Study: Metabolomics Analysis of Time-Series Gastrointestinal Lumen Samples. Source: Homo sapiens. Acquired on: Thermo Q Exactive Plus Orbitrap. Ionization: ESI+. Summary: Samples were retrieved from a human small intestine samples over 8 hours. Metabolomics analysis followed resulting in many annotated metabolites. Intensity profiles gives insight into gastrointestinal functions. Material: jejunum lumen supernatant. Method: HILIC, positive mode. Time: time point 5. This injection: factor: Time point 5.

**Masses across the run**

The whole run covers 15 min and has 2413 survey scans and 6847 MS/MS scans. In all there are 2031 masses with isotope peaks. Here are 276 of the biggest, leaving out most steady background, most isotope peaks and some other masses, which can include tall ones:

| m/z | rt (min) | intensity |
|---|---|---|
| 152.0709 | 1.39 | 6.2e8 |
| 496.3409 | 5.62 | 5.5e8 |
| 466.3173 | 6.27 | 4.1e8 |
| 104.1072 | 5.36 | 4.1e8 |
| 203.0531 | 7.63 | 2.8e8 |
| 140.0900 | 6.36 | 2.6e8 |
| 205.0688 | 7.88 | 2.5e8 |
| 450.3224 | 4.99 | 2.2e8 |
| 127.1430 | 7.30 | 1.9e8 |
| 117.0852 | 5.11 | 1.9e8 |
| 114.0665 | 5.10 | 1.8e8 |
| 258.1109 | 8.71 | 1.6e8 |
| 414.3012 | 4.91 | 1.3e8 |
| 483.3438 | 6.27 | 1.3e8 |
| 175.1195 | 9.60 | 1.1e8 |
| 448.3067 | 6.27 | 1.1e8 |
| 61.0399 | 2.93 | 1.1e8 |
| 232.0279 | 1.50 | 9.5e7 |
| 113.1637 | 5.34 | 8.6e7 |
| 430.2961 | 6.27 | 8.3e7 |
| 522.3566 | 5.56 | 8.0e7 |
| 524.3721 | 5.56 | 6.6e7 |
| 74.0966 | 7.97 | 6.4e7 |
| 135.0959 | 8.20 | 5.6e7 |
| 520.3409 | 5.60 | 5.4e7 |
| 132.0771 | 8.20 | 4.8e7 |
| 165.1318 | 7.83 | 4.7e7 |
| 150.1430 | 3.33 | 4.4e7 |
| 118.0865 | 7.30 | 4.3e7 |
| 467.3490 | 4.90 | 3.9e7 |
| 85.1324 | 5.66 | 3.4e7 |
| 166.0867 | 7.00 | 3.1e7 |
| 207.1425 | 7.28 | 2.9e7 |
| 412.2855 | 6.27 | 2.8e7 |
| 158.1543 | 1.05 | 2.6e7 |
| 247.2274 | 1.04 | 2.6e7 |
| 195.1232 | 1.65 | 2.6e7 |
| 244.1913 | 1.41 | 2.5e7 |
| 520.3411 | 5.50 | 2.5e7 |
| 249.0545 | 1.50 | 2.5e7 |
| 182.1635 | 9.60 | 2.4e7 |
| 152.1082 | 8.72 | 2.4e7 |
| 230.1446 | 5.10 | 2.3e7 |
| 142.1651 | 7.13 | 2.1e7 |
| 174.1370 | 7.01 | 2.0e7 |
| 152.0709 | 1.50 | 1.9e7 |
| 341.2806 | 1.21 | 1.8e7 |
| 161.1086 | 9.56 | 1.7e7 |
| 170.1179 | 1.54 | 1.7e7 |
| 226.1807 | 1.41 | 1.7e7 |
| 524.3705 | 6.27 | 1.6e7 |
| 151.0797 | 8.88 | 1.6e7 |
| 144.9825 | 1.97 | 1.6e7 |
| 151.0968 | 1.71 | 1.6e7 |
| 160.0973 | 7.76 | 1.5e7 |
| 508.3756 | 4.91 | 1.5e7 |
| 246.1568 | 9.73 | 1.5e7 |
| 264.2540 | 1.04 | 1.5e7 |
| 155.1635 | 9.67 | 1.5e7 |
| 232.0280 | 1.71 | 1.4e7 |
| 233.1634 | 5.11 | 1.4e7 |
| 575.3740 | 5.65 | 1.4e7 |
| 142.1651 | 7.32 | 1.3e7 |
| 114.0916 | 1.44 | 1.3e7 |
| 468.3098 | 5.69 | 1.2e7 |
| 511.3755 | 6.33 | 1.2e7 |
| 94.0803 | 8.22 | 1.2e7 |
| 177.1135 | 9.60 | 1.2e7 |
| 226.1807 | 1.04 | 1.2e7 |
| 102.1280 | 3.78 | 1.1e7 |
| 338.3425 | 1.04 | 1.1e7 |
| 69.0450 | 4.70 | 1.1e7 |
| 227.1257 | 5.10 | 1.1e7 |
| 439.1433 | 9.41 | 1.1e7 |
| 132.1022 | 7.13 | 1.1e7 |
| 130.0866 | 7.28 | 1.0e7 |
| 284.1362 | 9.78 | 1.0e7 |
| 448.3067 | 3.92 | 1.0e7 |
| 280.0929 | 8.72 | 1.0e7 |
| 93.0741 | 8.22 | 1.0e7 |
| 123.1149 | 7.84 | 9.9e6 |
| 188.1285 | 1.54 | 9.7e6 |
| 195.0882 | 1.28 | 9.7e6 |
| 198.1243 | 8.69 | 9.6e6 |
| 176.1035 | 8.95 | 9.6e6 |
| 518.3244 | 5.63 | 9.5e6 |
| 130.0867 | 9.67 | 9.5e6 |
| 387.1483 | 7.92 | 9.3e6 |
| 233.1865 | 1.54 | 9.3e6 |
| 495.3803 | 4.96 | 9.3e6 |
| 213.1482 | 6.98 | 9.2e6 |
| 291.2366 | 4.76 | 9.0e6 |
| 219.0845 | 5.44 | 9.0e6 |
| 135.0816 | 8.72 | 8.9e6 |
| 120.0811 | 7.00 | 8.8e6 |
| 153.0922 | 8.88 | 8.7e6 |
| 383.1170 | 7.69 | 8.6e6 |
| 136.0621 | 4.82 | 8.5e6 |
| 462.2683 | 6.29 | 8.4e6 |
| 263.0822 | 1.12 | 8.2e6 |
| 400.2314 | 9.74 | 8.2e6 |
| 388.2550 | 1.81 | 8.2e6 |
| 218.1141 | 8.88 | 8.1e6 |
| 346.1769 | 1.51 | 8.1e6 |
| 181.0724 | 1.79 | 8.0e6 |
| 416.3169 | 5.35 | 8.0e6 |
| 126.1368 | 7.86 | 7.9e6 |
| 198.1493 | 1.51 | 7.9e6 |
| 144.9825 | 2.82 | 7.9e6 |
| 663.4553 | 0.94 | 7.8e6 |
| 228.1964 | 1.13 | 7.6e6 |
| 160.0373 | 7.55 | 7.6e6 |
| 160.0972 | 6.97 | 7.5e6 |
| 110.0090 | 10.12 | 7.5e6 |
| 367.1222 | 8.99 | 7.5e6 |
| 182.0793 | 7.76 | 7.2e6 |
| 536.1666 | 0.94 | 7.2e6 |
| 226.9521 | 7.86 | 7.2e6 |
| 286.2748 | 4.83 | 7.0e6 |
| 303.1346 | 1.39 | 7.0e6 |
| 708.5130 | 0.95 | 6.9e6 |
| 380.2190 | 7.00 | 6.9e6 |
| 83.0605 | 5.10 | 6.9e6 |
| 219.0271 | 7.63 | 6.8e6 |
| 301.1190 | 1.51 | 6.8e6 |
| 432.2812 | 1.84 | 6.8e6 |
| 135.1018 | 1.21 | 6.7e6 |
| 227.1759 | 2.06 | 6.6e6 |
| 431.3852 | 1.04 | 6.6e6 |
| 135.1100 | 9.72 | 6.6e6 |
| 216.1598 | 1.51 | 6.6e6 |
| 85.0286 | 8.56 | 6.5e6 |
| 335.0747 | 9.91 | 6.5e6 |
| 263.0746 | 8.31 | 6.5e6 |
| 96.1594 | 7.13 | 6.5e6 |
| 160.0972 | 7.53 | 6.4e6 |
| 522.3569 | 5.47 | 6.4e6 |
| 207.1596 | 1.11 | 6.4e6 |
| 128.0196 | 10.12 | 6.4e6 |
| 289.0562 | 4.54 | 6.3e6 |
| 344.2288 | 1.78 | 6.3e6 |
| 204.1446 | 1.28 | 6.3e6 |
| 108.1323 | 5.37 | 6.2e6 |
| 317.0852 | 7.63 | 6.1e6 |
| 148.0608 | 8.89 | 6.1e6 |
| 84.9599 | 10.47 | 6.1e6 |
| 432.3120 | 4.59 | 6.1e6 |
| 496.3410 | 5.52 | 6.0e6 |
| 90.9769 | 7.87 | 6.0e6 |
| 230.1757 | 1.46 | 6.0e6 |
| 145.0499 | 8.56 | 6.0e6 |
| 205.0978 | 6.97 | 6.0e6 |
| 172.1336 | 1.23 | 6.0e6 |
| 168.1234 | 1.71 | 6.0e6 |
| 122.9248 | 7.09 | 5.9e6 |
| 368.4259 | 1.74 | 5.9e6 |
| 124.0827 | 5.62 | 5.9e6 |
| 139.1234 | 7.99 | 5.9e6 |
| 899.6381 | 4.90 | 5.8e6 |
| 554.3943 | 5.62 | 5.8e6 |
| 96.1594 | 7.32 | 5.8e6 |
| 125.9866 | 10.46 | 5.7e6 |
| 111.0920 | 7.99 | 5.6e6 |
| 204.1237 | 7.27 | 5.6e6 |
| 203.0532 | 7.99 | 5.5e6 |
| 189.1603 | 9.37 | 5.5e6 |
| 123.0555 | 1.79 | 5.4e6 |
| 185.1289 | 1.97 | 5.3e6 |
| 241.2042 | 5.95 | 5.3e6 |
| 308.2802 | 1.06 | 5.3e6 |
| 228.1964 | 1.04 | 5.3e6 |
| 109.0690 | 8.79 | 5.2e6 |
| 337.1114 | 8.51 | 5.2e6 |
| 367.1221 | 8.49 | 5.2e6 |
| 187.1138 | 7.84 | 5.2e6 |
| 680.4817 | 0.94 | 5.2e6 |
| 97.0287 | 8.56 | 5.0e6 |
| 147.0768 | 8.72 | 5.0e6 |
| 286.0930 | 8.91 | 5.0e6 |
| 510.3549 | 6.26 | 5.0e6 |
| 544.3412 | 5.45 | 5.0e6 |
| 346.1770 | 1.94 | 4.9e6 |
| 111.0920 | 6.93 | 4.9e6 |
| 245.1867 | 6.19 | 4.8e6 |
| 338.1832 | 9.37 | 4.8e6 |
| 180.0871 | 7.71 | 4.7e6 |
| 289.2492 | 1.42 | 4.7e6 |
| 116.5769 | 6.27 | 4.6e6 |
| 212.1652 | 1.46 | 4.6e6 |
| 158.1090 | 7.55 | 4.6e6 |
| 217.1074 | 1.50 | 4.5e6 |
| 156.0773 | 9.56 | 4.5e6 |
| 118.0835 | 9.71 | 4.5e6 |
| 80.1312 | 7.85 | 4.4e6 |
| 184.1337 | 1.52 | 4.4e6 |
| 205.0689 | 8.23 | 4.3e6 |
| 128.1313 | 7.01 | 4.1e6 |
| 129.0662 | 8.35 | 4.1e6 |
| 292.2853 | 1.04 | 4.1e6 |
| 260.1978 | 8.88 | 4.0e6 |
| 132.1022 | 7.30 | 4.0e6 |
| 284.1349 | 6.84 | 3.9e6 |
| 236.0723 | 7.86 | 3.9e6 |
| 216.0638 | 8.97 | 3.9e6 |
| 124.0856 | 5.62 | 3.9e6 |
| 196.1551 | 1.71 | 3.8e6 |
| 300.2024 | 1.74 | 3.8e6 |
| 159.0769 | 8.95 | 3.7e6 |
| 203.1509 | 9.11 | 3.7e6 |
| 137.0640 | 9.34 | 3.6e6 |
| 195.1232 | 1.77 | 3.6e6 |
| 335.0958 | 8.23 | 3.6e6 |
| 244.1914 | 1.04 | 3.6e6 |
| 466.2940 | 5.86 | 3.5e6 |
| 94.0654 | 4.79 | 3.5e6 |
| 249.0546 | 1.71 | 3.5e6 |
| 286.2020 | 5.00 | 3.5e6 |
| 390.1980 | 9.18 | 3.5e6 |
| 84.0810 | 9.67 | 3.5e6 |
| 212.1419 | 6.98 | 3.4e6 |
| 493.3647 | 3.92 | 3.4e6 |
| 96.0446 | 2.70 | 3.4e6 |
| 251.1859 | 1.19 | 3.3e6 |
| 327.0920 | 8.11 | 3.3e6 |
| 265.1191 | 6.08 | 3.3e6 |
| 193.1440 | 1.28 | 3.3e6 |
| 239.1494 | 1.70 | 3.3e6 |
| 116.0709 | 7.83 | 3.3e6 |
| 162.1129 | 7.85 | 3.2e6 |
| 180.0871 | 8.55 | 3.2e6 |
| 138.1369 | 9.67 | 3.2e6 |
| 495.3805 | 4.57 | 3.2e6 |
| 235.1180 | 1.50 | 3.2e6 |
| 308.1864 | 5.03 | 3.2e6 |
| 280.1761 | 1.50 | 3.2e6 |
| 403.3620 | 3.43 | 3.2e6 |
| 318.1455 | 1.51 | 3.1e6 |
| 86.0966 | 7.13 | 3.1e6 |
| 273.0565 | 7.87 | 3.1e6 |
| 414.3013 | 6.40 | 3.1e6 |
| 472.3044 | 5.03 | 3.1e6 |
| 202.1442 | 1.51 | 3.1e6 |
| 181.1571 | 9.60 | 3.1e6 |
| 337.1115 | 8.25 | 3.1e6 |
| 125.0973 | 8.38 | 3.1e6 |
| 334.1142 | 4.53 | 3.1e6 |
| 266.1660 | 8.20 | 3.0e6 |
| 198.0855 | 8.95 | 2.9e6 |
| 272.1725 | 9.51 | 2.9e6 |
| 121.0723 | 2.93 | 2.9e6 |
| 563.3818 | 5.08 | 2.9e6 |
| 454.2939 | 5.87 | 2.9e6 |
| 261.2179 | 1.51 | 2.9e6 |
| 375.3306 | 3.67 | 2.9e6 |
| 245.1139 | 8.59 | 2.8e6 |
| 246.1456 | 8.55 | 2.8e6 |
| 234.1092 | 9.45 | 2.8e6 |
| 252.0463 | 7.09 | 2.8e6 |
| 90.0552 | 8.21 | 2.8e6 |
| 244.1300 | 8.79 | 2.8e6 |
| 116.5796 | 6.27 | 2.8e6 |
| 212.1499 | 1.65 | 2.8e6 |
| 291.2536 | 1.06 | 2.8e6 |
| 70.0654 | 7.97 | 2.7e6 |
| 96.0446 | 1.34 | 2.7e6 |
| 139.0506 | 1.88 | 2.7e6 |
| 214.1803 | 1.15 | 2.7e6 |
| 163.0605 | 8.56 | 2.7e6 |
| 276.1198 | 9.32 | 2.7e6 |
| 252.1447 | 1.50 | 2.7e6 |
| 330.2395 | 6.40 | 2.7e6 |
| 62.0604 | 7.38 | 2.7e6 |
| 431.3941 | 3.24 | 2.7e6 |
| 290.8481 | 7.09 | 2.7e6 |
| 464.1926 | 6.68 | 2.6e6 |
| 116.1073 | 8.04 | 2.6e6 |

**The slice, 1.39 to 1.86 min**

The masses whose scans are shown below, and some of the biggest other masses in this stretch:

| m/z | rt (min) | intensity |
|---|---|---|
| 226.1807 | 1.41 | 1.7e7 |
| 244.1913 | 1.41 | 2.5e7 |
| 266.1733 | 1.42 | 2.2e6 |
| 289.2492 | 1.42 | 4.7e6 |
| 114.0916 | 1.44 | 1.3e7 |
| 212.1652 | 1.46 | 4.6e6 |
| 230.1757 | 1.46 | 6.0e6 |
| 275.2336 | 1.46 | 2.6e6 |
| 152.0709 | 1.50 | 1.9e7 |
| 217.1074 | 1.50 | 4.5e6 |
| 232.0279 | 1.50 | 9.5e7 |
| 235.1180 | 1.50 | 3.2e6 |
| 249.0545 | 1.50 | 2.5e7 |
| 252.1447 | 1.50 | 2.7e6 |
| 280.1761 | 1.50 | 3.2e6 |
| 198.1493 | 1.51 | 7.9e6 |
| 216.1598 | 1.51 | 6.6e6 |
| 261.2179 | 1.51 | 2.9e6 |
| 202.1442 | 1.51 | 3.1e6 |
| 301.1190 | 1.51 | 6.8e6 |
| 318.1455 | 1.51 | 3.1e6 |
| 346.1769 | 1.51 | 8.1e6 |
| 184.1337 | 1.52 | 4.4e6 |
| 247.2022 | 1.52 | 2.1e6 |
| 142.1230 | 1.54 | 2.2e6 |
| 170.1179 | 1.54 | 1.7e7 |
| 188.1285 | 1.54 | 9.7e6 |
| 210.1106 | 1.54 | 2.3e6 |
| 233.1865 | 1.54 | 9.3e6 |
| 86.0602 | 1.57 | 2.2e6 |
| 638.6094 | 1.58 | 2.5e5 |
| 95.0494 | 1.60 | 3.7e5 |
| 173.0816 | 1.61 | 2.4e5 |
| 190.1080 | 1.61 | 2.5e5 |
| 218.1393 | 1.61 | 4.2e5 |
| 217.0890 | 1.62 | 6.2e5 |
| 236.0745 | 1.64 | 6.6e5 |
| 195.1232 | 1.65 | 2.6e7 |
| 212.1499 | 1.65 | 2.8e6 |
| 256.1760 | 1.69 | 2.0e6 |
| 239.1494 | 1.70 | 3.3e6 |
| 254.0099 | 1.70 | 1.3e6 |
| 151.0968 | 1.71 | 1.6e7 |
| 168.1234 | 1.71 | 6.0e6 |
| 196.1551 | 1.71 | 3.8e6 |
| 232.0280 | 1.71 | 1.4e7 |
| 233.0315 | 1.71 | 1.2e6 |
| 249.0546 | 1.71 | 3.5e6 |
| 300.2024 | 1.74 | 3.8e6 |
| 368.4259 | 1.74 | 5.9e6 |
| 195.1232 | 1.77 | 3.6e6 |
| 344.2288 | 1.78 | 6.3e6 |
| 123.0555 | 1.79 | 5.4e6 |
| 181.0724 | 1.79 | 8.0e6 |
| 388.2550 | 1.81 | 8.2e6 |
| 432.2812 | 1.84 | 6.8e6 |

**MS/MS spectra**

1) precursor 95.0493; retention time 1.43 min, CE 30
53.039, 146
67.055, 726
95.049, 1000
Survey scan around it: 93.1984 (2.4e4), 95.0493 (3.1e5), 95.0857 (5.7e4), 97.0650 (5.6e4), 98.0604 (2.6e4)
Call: Ion C6H7O+, likely [M+H]+ of C6H6O; structure open. Estimated probability 0.85.
Peak assignments: m/z 53.039 C4H5+ loss of C2H2O | m/z 67.055 C5H7+ loss of CO | m/z 95.049 precursor
Possible structures for C6H6O [M+H]+ (probability): Phenol, Oc1ccccc1, p=0.40 | bicyclo[2.2.0]hex-5-en-2-one, O=C1CC2C=CC12, p=0.04 | none of these, p=0.56

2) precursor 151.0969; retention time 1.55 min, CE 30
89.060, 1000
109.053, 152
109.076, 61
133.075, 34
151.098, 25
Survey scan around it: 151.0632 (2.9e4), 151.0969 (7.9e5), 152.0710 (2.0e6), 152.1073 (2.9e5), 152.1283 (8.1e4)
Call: [M+H]+ of C6H14O4, probably Triethylene glycol, OCCOCCOCCO. Estimated probability 0.75. Likely class: Organooxygen compounds.
Peak assignments: m/z 89.060 C4H9O2+ loss of C2H6O2 | m/z 151.098 precursor
Possible structures for C6H14O4 [M+H]+ (probability): Triethylene glycol, OCCOCCOCCO, p=0.75 | none of these, p=0.25

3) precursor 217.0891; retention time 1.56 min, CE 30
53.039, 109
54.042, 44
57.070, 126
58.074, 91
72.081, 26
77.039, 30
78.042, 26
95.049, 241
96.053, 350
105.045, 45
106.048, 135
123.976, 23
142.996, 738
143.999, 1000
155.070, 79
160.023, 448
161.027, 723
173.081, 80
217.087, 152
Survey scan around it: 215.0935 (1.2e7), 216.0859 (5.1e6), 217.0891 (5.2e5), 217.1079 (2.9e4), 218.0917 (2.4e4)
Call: Reads as magnesium adduct ion (MgC4H16N3O4Na+). Estimated probability 0.55.

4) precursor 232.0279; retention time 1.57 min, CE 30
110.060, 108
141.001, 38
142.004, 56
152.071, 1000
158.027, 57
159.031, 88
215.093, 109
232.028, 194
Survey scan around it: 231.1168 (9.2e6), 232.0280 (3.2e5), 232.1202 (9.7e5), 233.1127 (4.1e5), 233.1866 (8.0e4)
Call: [M+H]+ of C8H9NO5S, probably Paracetamol sulfate, CC(=O)Nc1ccc(OS(=O)(=O)O)cc1. Estimated probability 0.86. Likely class: Organic sulfuric acids and derivatives. The spectrum may be mixed.
Peak assignments: m/z 110.060 C6H8NO+ | m/z 152.071 C8H10NO2+ loss of SO3 | m/z 158.027 C6H8NO2S+ loss of C2H2O3 | m/z 232.028 precursor
Possible structures for C8H9NO5S [M+H]+ (probability): Paracetamol sulfate, CC(=O)Nc1ccc(OS(=O)(=O)O)cc1, p=0.86 | none of these, p=0.14

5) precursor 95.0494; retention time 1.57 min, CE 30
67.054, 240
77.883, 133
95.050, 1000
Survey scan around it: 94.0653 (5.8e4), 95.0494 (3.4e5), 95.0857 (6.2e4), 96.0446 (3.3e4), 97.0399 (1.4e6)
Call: The ion is C6H7O+. This scan alone may not settle the call. Estimated probability 0.94.
Peak assignments: m/z 67.054 C5H7+ loss of CO | m/z 95.050 precursor

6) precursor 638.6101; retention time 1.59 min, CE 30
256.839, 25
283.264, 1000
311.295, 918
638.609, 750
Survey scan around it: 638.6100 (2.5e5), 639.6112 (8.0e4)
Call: The ion is C40H80NO4+. This scan alone may not settle the call. Estimated probability 0.93.
Peak assignments: m/z 283.264 C18H35O2+ | m/z 311.295 C20H39O2+ | m/z 638.609 precursor

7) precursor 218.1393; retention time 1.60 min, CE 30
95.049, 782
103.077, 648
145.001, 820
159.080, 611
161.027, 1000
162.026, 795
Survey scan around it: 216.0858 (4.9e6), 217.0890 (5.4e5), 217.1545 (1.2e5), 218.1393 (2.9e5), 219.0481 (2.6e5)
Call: Ion formula probably C10H20NO4+. Much of the strong signal is not assigned to this ion.

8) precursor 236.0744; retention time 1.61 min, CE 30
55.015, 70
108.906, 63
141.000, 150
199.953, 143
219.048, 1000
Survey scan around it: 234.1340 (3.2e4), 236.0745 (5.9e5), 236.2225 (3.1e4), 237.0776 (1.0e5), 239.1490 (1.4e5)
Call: Ion formula probably C12H14NO2S+. Estimated probability 0.52.
Peak assignments: m/z 141.000 C6H5O2S+ loss of C6H9N | m/z 219.048 C12H11O2S+ loss of NH3

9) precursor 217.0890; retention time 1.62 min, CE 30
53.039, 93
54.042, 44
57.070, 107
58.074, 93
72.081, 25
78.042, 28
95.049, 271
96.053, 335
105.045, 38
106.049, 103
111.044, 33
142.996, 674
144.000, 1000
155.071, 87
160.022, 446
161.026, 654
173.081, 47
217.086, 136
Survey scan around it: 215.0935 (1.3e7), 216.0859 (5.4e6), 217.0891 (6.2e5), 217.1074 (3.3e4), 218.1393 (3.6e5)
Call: Reads as magnesium adduct ion (MgC4H16N3O4Na+). Estimated probability 0.55.

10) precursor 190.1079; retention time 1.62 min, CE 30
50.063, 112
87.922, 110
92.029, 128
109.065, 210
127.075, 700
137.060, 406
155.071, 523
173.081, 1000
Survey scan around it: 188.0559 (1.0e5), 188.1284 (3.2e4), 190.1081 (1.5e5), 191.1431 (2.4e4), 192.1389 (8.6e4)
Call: Ion C8H16NO4+, likely [M+NH4]+ of C8H12O4; structure open. Estimated probability 0.93.
Peak assignments: m/z 109.065 C7H9O+ | m/z 127.075 C7H11O2+ loss of CH5NO2 | m/z 137.060 C8H9O2+ loss of 2 H2O + NH3 | m/z 155.071 C8H11O3+ loss of H2O + NH3 | m/z 173.081 C8H13O4+ loss of NH3

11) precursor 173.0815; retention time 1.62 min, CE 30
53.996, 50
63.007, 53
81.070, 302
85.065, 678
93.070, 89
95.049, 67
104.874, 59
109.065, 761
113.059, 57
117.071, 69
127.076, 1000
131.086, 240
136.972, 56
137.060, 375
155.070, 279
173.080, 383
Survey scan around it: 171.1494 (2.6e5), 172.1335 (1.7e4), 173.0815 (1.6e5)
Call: Comes out with scan 10, and the two masses fit one molecule, C8H12O4, as [M+NH4]+ there and [M+H]+ here. So this ion is probably C8H13O4+.
Peak assignments: m/z 63.007 CH3O3+ | m/z 81.070 C6H9+ loss of C2H4O4 | m/z 85.065 C5H9O+ loss of C3H4O3 | m/z 93.070 C7H9+ loss of CH4O4 | m/z 95.049 C6H7O+ loss of C2H6O3 | m/z 109.065 C7H9O+ loss of CH2O2 + H2O | m/z 113.059 C6H9O2+ loss of C2H4O2 | m/z 127.076 C7H11O2+ loss of CH2O2 | m/z 137.060 C8H9O2+ loss of 2 H2O | m/z 155.070 C8H11O3+ loss of H2O | m/z 173.080 precursor

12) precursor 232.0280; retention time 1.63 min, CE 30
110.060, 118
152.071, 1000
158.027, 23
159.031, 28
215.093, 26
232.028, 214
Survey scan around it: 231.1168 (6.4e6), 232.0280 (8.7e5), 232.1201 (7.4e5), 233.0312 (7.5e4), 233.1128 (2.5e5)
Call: [M+H]+ of C8H9NO5S, probably Paracetamol sulfate, CC(=O)Nc1ccc(OS(=O)(=O)O)cc1. Estimated probability 0.86. Likely class: Organic sulfuric acids and derivatives.
Peak assignments: m/z 110.060 C6H8NO+ | m/z 152.071 C8H10NO2+ loss of SO3 | m/z 232.028 precursor
Possible structures for C8H9NO5S [M+H]+ (probability): Paracetamol sulfate, CC(=O)Nc1ccc(OS(=O)(=O)O)cc1, p=0.86 | none of these, p=0.14

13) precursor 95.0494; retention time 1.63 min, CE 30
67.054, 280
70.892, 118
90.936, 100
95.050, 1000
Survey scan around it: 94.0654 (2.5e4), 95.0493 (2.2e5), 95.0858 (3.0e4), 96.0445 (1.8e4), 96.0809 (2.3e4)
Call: Ion formula probably C6H7O+. Estimated probability 0.88.
Peak assignments: m/z 67.054 C5H7+ loss of CO | m/z 95.050 precursor

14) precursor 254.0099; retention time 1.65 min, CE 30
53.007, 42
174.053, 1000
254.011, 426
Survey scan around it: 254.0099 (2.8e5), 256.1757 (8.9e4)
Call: Elutes with scan 4, and the two masses fit one molecule, C8H9NO5S, as [M+H]+ there and [M+Na]+ here. [M+Na]+ of C8H9NO5S, probably Paracetamol sulfate, CC(=O)Nc1ccc(OS(=O)(=O)O)cc1. Another ion of the same compound would help confirm this. Estimated probability 0.80.
Peak assignments: m/z 174.053 C8H9NNaO2+ loss of SO3 | m/z 254.011 precursor

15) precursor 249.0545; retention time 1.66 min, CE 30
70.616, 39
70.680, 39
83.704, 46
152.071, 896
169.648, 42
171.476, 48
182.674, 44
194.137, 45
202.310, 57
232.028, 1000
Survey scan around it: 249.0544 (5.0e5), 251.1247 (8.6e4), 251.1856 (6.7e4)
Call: Elutes with scan 4, and the two masses fit one molecule, C8H9NO5S, as [M+H]+ there and [M+NH4]+ here. Tentatively Paracetamol sulfate, CC(=O)Nc1ccc(OS(=O)(=O)O)cc1 or a related isomer (C8H9NO5S, [M+NH4]+). Estimated probability 0.52.
Peak assignments: m/z 152.071 C8H10NO2+ loss of H3NO3S | m/z 232.028 C8H10NO5S+ loss of NH3
Possible structures for C8H9NO5S [M+NH4]+ (probability): Paracetamol sulfate, CC(=O)Nc1ccc(OS(=O)(=O)O)cc1, p=0.41 | none of these, p=0.59

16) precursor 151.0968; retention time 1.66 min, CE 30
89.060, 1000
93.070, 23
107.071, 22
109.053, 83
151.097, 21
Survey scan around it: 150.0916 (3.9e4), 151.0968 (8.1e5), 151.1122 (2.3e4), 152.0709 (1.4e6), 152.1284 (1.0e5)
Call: Tentatively Triethylene glycol, OCCOCCOCCO or a related isomer (C6H14O4, [M+H]+). Estimated probability 0.51. Likely class: Organooxygen compounds.
Peak assignments: m/z 89.060 C4H9O2+ loss of C2H6O2 | m/z 151.097 precursor
Possible structures for C6H14O4 [M+H]+ (probability): Triethylene glycol, OCCOCCOCCO, p=0.46 | none of these, p=0.54

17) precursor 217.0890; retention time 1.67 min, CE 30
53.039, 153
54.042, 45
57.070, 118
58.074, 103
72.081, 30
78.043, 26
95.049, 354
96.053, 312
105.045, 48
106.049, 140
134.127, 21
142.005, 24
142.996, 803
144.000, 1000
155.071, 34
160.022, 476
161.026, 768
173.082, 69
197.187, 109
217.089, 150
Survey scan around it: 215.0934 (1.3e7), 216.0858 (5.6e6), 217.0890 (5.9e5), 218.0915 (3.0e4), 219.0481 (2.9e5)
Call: Reads as magnesium adduct ion (MgC4H16N3O4Na+). Estimated probability 0.55.

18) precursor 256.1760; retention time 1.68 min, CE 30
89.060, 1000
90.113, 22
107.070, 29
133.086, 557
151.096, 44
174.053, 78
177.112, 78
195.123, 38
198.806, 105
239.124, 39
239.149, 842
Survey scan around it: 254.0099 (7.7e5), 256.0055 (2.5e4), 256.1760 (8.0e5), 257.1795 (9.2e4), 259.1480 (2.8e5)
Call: [M+NH4]+ of C10H22O6: pentaethylene glycol, OCCOCCOCCOCCOCCO. Estimated probability 0.91. Likely class: Organooxygen compounds.
Peak assignments: m/z 89.060 C4H9O2+ | m/z 133.086 C6H13O3+ | m/z 151.096 C6H15O4+ | m/z 177.112 C8H17O4+ | m/z 239.149 C10H23O6+ loss of NH3
Possible structures for C10H22O6 [M+NH4]+ (probability): pentaethylene glycol, OCCOCCOCCOCCOCCO, p=0.91 | none of these, p=0.09

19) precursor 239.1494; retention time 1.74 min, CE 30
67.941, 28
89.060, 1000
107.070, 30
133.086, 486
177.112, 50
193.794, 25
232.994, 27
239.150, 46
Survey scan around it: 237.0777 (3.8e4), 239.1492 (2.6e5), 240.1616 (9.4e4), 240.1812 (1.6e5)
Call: Elutes with scan 18, and together they fit one molecule, C10H22O6, as [M+NH4]+ there and [M+H]+ here. [M+H]+ of C10H22O6, probably pentaethylene glycol, OCCOCCOCCOCCOCCO. Estimated probability 0.90.
Peak assignments: m/z 89.060 C4H9O2+ | m/z 133.086 C6H13O3+ | m/z 177.112 C8H17O4+ loss of C2H6O2 | m/z 239.150 precursor
Possible structures for C10H22O6 [M+H]+ (probability): pentaethylene glycol, OCCOCCOCCOCCOCCO, p=0.90 | none of these, p=0.10

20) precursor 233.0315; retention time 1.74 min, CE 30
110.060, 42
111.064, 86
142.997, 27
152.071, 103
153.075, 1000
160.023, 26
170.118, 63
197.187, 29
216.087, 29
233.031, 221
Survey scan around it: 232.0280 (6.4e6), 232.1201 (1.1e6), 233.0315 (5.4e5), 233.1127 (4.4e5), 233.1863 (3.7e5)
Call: The ion is C8H10NO5S+. What was isolated is the M+1 isotope of that ion. The spectrum may be mixed.

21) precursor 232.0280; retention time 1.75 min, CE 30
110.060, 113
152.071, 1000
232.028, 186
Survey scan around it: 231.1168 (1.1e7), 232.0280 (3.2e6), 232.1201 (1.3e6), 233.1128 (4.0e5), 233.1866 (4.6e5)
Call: [M+H]+ of C8H9NO5S, probably Paracetamol sulfate, CC(=O)Nc1ccc(OS(=O)(=O)O)cc1. Estimated probability 0.86. Likely class: Organic sulfuric acids and derivatives.
Peak assignments: m/z 110.060 C6H8NO+ | m/z 152.071 C8H10NO2+ loss of SO3 | m/z 232.028 precursor
Possible structures for C8H9NO5S [M+H]+ (probability): Paracetamol sulfate, CC(=O)Nc1ccc(OS(=O)(=O)O)cc1, p=0.86 | none of these, p=0.14

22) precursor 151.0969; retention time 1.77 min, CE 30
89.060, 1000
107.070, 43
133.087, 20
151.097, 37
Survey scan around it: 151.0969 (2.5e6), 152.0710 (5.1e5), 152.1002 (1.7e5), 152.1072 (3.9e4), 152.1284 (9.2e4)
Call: [M+H]+ of C6H14O4, probably Triethylene glycol, OCCOCCOCCO. Estimated probability 0.81. Likely class: Organooxygen compounds.
Peak assignments: m/z 89.060 C4H9O2+ loss of C2H6O2 | m/z 107.070 C4H11O3+ loss of C2H4O | m/z 151.097 precursor
Possible structures for C6H14O4 [M+H]+ (probability): Triethylene glycol, OCCOCCOCCO, p=0.81 | none of these, p=0.19

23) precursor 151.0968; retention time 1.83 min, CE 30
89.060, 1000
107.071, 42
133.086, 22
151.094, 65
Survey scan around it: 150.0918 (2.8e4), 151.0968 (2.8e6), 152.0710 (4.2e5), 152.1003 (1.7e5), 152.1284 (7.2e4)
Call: [M+H]+ of C6H14O4, probably Triethylene glycol, OCCOCCOCCO. Estimated probability 0.81. Likely class: Organooxygen compounds.
Peak assignments: m/z 89.060 C4H9O2+ loss of C2H6O2 | m/z 107.071 C4H11O3+ loss of C2H4O
Possible structures for C6H14O4 [M+H]+ (probability): Triethylene glycol, OCCOCCOCCO, p=0.81 | none of these, p=0.19

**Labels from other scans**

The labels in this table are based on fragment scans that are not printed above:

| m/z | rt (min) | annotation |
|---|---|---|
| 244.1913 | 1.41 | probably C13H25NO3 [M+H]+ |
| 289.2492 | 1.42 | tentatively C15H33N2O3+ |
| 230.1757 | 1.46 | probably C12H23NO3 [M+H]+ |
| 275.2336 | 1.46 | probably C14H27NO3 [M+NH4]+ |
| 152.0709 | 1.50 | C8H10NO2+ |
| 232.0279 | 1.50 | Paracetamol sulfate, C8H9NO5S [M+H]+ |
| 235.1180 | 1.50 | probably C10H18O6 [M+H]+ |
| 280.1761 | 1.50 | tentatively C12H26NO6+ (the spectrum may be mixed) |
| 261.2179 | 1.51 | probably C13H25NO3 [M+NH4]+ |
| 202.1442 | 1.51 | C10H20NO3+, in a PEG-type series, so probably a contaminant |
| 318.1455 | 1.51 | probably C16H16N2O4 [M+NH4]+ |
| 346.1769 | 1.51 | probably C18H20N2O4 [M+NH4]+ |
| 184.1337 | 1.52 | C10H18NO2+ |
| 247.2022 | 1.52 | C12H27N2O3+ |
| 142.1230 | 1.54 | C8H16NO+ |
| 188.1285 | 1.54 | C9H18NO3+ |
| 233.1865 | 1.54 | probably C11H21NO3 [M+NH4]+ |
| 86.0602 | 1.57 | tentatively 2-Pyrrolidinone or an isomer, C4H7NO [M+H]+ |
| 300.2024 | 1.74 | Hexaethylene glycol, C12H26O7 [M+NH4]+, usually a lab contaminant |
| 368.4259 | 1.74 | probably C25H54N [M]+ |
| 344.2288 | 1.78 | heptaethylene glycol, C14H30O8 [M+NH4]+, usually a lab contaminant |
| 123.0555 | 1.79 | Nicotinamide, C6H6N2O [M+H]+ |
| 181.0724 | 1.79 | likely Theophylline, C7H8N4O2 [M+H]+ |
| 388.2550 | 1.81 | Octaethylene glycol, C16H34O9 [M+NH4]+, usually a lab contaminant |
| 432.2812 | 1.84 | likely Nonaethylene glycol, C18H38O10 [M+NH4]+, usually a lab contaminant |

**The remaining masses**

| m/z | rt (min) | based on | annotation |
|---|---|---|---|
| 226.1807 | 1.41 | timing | probably [M+H-H2O]+ of the molecule that gives 244.1913 (C13H25NO3) |
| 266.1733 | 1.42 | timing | probably [M+Na]+ of the molecule that gives 244.1913 (C13H25NO3) |
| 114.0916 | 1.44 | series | probably a PEG-type polymer or detergent, one of a series 44.026 Da apart in neutral mass |
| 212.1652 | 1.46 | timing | probably [M+H-H2O]+ of the molecule that gives 230.1757 (C12H23NO3) |
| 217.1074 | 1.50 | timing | probably [M+H-H2O]+ of the molecule that gives 235.1180 (C10H18O6) |
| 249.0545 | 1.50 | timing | probably [M+NH4]+ of the molecule that gives 232.0279 (Paracetamol sulfate) |
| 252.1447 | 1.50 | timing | probably [M+NH4]+ of the molecule that gives 235.1180 (C10H18O6) |
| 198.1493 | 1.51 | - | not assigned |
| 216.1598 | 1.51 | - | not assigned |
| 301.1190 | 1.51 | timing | probably [M+H]+ of the molecule that gives 318.1455 (C16H16N2O4) |
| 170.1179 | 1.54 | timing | probably [M+H-H2O]+ of the molecule that gives 188.1285 (C9H17NO3) |
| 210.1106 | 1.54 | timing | probably [M+Na]+ of the molecule that gives 188.1285 (C9H17NO3) |
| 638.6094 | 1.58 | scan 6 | probably C40H80NO4+ |
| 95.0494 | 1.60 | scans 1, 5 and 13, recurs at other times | probably C6H6O [M+H]+ (perhaps background, or a peak's tail) |
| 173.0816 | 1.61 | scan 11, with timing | probably [M+H]+ of the molecule that gives 190.1080 (C8H12O4) |
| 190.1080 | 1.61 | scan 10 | probably C8H12O4 [M+NH4]+ |
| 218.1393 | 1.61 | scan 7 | tentatively C10H20NO4+ (the spectrum may be mixed) |
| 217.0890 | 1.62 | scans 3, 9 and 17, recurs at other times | probably a magnesium adduct ion (perhaps background, or a peak's tail) |
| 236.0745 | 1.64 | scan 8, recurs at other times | tentatively C12H14NO2S+ (perhaps background, or a peak's tail) |
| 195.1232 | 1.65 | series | probably a PEG-type polymer or detergent, one of a series 44.026 Da apart in neutral mass |
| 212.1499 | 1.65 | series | probably a PEG-type polymer or detergent, one of a series 44.026 Da apart in neutral mass |
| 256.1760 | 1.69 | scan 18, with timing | probably [M+NH4]+ of the molecule that gives 239.1494 (likely pentaethylene glycol), usually a lab contaminant |
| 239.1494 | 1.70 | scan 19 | likely pentaethylene glycol, C10H22O6 [M+H]+, usually a lab contaminant |
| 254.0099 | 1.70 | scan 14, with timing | probably [M+Na]+ of the molecule that gives 232.0280 (likely Paracetamol sulfate) |
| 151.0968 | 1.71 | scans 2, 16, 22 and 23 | likely Triethylene glycol, C6H14O4 [M+H]+, usually a lab contaminant |
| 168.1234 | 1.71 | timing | probably [M+NH4]+ of the molecule that gives 151.0968 (likely Triethylene glycol), usually a lab contaminant |
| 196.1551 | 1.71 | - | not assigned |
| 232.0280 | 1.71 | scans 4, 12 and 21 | likely Paracetamol sulfate, C8H9NO5S [M+H]+ (the spectrum may be mixed) |
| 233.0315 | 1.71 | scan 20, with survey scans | probably an isotope peak of 232.0280 |
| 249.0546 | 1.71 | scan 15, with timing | probably [M+NH4]+ of the molecule that gives 232.0280 (likely Paracetamol sulfate) |
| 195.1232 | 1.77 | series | probably a PEG-type polymer or detergent, one of a series 44.026 Da apart in neutral mass |

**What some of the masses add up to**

- At 1.41 min, 3 masses probably come from one molecule, C13H25NO3: 244.1913 [M+H]+, 266.1733 [M+Na]+ and 226.1807 [M+H-H2O]+.
- At 1.46 min, 2 masses probably come from one molecule, C12H23NO3: 230.1757 [M+H]+ and 212.1652 [M+H-H2O]+.
- At 1.50 min, 2 masses probably come from one molecule, Paracetamol sulfate (C8H9NO5S): 232.0279 [M+H]+ and 249.0545 [M+NH4]+.
- At 1.50 min, 3 masses probably come from one molecule, C10H18O6: 235.1180 [M+H]+, 252.1447 [M+NH4]+ and 217.1074 [M+H-H2O]+.
- At 1.51 min, 2 masses probably come from one molecule, C16H16N2O4: 318.1455 [M+NH4]+ and 301.1190 [M+H]+.
- At 1.54 min, 3 masses probably come from one molecule, C9H17NO3: 188.1285 [M+H]+, 210.1106 [M+Na]+ and 170.1179 [M+H-H2O]+.
- At 1.61 min, 2 masses probably come from one molecule, C8H12O4: 190.1080 [M+NH4]+ and 173.0816 [M+H]+.
- At 1.70 min, 2 masses probably come from one molecule, likely pentaethylene glycol (C10H22O6), usually a lab contaminant: 239.1494 [M+H]+ and 256.1760 [M+NH4]+.
- At 1.71 min, 2 masses probably come from one molecule, likely Triethylene glycol (C6H14O4), usually a lab contaminant: 151.0968 [M+H]+ and 168.1234 [M+NH4]+.
- At 1.71 min, 3 masses probably come from one molecule, likely Paracetamol sulfate (C8H9NO5S): 232.0280 [M+H]+, 254.0099 [M+Na]+ and 249.0546 [M+NH4]+.